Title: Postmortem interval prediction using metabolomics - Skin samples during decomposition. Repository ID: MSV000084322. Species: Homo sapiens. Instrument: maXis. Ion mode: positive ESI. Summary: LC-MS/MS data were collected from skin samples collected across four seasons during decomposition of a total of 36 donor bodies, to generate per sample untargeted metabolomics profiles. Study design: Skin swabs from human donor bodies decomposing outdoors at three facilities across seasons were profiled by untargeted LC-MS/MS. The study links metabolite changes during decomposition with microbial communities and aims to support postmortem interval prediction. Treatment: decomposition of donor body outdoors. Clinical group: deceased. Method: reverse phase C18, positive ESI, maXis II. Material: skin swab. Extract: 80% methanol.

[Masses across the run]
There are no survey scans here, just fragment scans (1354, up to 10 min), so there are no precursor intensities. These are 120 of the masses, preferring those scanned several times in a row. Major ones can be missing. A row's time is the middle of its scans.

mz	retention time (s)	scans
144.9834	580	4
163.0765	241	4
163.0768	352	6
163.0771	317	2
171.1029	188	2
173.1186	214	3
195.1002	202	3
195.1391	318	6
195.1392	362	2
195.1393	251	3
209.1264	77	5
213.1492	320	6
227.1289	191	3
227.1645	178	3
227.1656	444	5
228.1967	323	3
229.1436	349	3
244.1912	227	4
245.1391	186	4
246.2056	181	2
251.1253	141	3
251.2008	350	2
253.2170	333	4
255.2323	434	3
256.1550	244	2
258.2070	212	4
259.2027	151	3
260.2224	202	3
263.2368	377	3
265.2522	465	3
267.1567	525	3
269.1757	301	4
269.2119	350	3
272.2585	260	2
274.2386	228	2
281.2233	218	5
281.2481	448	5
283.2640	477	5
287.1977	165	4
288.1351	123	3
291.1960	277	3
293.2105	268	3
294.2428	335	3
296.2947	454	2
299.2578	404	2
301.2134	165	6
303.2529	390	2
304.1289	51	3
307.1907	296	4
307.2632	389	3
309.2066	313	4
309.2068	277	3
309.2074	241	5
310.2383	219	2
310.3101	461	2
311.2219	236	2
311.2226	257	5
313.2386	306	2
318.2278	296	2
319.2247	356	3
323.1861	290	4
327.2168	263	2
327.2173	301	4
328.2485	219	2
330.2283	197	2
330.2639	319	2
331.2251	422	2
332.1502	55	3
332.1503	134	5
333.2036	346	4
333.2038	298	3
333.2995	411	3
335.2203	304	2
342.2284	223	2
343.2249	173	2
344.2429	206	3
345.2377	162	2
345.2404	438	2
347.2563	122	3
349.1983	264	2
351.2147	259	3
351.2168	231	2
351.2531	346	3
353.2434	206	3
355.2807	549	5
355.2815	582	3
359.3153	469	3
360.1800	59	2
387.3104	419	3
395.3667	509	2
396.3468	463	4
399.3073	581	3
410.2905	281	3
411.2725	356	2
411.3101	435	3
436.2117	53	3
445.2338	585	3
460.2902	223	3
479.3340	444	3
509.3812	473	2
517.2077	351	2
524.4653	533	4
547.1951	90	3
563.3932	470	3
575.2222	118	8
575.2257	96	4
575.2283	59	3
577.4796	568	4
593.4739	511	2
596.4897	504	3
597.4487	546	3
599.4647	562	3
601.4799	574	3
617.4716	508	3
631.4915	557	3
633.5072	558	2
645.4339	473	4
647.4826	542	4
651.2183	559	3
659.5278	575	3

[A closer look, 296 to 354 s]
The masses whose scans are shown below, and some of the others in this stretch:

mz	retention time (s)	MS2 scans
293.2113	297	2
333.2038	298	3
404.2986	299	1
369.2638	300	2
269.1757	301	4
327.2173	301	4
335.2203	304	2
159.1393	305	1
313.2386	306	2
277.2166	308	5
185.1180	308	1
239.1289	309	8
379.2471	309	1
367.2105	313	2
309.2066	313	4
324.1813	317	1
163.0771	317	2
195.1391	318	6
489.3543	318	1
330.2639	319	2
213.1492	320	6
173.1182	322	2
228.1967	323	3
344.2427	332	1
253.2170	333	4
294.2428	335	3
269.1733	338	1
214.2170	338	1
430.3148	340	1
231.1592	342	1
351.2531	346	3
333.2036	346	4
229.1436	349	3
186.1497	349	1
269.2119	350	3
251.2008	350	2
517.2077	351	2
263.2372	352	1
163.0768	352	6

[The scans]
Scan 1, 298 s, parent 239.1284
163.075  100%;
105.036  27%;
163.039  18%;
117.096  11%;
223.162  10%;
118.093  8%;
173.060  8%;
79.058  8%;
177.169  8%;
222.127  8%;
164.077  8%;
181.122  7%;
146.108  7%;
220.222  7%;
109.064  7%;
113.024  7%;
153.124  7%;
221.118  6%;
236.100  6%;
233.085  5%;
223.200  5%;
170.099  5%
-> Ion C13H19O4+, likely [M+H]+ of C13H18O4; structure open. (p = 0.73).
Assigned peaks:
- 109.064 C7H9O+
- 113.024 C5H5O3+
- 163.075 C10H11O2+ (loss of C3H8O2)
- 173.060 C11H9O2+
- 181.122 C11H17O2+ (loss of C2H2O2)
- 221.118 C13H17O3+ (loss of H2O)
Candidates for C13H18O4 [M+H]+, with the chance of each:
- 1-(2-hydroxypropoxy)propan-2-yl benzoate, CC(O)COCC(C)OC(=O)c1ccccc1, p=36%
- 1-(1-hydroxypropan-2-yloxy)propan-2-yl benzoate, CC(CO)OCC(C)OC(=O)c1ccccc1, p=8%
- none of these, p=56%

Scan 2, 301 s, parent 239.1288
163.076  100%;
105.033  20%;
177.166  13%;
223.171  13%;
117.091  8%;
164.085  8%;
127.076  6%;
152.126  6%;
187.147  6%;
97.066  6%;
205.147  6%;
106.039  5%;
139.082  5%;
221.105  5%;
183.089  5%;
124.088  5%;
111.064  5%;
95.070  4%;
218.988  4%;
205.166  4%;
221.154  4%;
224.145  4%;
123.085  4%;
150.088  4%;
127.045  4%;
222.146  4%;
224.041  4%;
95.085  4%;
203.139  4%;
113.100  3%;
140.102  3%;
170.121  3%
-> Ion C13H19O4+, likely [M+H]+ of C13H18O4; structure open. (p = 0.93). Likely class: Benzene and substituted derivatives. A better scan would help confirm this.
Assigned peaks:
- 97.066 C6H9O+
- 105.033 C7H5O+
- 117.091 C6H13O2+
- 127.076 C7H11O2+
- 163.076 C10H11O2+ (loss of C3H8O2)

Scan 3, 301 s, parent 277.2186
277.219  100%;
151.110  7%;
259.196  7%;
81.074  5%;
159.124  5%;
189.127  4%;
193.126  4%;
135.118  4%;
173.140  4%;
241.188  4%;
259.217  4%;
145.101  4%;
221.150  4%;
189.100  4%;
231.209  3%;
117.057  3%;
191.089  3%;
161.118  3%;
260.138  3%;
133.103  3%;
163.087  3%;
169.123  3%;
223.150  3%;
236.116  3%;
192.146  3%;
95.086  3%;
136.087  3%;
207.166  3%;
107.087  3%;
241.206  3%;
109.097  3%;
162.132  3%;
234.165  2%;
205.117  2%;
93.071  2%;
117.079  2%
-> Ion formula probably C18H29O2+. A better scan would help confirm this.

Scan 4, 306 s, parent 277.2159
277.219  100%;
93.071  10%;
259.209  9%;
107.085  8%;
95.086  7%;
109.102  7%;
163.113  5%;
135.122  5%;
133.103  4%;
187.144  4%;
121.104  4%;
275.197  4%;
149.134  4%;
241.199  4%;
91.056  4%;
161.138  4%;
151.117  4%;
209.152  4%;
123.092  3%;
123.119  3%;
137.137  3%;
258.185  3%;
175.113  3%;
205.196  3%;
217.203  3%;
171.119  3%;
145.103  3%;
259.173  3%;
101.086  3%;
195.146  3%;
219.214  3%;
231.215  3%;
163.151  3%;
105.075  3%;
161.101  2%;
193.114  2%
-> Ion formula C18H29O2+; adduct and structure open.

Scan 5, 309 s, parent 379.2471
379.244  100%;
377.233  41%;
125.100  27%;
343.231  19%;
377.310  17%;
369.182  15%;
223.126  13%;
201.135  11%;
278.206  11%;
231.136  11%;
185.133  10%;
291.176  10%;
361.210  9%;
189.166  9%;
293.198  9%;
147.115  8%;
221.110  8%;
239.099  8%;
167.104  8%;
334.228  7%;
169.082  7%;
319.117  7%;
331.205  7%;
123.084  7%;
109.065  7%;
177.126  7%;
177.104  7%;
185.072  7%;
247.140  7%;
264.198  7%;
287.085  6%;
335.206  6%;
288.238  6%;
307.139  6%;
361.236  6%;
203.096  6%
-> Neutral losses: H2O to 361.236, CH3NO to 334.228.

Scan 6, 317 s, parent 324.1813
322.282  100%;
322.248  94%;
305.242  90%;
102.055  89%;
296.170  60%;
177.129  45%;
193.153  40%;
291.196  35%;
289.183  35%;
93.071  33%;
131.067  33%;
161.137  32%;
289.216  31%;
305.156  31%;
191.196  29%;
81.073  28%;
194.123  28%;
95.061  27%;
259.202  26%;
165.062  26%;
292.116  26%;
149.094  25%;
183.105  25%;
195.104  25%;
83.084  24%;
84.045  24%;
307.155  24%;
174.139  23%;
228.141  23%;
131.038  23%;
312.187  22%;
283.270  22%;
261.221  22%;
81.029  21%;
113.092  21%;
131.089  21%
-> Neutral losses: NH3 to 307.155. Low-mass fragments fit 102.055 C4H8NO2+, 95.061 C5H7N2+, 93.071 C7H9+, 84.045 C4H6NO+, 83.084 C6H11+.

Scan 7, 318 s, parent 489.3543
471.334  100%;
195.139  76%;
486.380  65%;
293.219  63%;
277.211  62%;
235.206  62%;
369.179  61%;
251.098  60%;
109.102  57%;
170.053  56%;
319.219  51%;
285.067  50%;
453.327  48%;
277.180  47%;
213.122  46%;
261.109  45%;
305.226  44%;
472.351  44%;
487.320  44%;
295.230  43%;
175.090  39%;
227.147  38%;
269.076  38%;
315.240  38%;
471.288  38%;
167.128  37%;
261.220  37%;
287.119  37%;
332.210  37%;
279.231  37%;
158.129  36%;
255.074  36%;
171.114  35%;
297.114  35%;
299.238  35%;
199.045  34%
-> Ion formula probably C30H49O5+. A better scan would help confirm this. Some main peaks are unassigned, so the spectrum may be mixed.

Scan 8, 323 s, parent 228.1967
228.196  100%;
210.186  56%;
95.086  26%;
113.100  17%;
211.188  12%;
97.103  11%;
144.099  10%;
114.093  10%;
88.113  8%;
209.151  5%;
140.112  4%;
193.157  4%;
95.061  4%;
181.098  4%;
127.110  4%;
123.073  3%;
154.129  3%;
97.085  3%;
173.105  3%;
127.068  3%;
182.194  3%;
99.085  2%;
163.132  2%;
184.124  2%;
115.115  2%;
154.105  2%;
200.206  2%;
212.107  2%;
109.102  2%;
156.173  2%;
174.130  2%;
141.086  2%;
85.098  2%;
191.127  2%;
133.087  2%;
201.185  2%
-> Ion C13H26NO2+, likely [M+H]+ of C13H25NO2; structure open. (p = 0.79).
Assigned peaks:
- 88.113 C5H14N+
- 95.086 C7H11+
- 97.103 C7H13+
- 193.157 C13H21O+ (loss of H2O + NH3)
- 210.186 C13H24NO+ (loss of H2O)
- 228.196 C13H26NO2+ (precursor)

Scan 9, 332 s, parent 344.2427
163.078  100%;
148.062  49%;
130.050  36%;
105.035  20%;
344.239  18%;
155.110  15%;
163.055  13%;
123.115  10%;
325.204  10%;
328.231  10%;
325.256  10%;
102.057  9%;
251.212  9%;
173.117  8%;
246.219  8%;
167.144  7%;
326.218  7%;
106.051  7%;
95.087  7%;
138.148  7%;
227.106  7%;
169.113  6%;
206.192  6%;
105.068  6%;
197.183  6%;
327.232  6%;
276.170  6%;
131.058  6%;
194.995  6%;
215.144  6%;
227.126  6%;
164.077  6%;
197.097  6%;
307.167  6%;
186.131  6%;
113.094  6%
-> Ion formula probably C18H34NO5+.

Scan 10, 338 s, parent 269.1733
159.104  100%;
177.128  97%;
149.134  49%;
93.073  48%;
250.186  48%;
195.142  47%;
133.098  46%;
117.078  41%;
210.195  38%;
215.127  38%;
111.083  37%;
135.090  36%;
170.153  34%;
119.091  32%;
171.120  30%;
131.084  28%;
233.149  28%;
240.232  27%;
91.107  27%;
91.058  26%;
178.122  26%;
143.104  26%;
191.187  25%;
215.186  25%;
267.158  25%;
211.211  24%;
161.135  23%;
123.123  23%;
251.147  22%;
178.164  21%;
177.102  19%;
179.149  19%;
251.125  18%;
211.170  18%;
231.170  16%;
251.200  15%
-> Ion formula probably C15H25O4+.

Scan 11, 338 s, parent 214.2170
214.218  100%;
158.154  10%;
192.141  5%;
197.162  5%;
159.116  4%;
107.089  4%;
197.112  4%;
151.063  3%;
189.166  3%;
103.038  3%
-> Ion formula C13H28NO+; adduct and structure open. A better scan would help confirm this.

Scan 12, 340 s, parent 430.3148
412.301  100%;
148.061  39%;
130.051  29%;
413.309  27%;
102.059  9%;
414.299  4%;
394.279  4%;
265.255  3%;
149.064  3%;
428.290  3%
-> Ion formula probably C23H44NO6+. This ion alone may not settle the call.

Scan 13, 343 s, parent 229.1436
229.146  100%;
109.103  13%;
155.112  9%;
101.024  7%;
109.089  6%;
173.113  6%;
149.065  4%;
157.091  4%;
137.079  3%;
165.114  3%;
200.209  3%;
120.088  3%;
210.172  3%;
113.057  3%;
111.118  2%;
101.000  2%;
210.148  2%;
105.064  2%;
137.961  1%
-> Low-mass fragments fit 111.118 C8H15+.

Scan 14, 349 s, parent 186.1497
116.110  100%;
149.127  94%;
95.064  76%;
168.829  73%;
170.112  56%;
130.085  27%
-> Ion formula probably C10H20NO2+. A better scan would help confirm this.

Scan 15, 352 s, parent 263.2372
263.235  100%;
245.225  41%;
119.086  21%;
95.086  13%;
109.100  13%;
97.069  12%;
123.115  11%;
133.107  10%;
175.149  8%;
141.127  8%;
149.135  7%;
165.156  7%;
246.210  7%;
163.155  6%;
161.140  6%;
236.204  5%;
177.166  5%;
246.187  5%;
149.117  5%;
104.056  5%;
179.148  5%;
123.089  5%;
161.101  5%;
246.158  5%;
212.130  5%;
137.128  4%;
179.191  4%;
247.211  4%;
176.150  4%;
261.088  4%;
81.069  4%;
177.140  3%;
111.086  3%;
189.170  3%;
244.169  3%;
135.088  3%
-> Ion formula C18H31O+; adduct and structure open. Possibly formed in the source.

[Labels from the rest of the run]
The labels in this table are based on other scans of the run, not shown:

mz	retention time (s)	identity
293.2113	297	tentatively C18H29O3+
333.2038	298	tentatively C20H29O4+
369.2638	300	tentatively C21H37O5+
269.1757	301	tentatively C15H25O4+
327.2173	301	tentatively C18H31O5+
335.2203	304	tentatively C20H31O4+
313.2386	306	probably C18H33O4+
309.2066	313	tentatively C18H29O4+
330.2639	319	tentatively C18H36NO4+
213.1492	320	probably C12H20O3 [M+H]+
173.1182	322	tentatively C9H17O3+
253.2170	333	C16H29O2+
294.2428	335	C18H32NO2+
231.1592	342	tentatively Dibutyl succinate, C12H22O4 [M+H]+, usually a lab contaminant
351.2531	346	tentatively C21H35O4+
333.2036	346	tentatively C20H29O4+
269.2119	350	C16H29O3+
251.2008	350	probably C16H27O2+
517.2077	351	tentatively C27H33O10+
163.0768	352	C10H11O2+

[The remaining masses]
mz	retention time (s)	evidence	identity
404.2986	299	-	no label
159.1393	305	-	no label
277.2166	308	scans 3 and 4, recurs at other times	tentatively C18H29O2+ (perhaps background, or a peak's tail)
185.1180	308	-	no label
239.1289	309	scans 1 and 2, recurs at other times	probably C13H18O4 [M+H]+ (perhaps background, or a peak's tail)
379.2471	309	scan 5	no label
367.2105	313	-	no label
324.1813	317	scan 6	no label
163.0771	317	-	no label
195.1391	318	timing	probably [M+H-H2O]+ of the molecule that gives 213.1492 (C12H20O3)
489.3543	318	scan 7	tentatively C30H49O5+ (the spectrum may be mixed)
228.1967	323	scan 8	probably C13H25NO2 [M+H]+
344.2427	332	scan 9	tentatively C18H34NO5+
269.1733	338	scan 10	tentatively C15H25O4+
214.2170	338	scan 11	probably C13H28NO+
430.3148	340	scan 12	tentatively C23H44NO6+
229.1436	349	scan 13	no label
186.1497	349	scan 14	tentatively C10H20NO2+
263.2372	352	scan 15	probably C18H31O+

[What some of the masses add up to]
- At 320 s, 2 masses probably come from one molecule, C12H20O3: 213.1492 [M+H]+ and 195.1391 [M+H-H2O]+.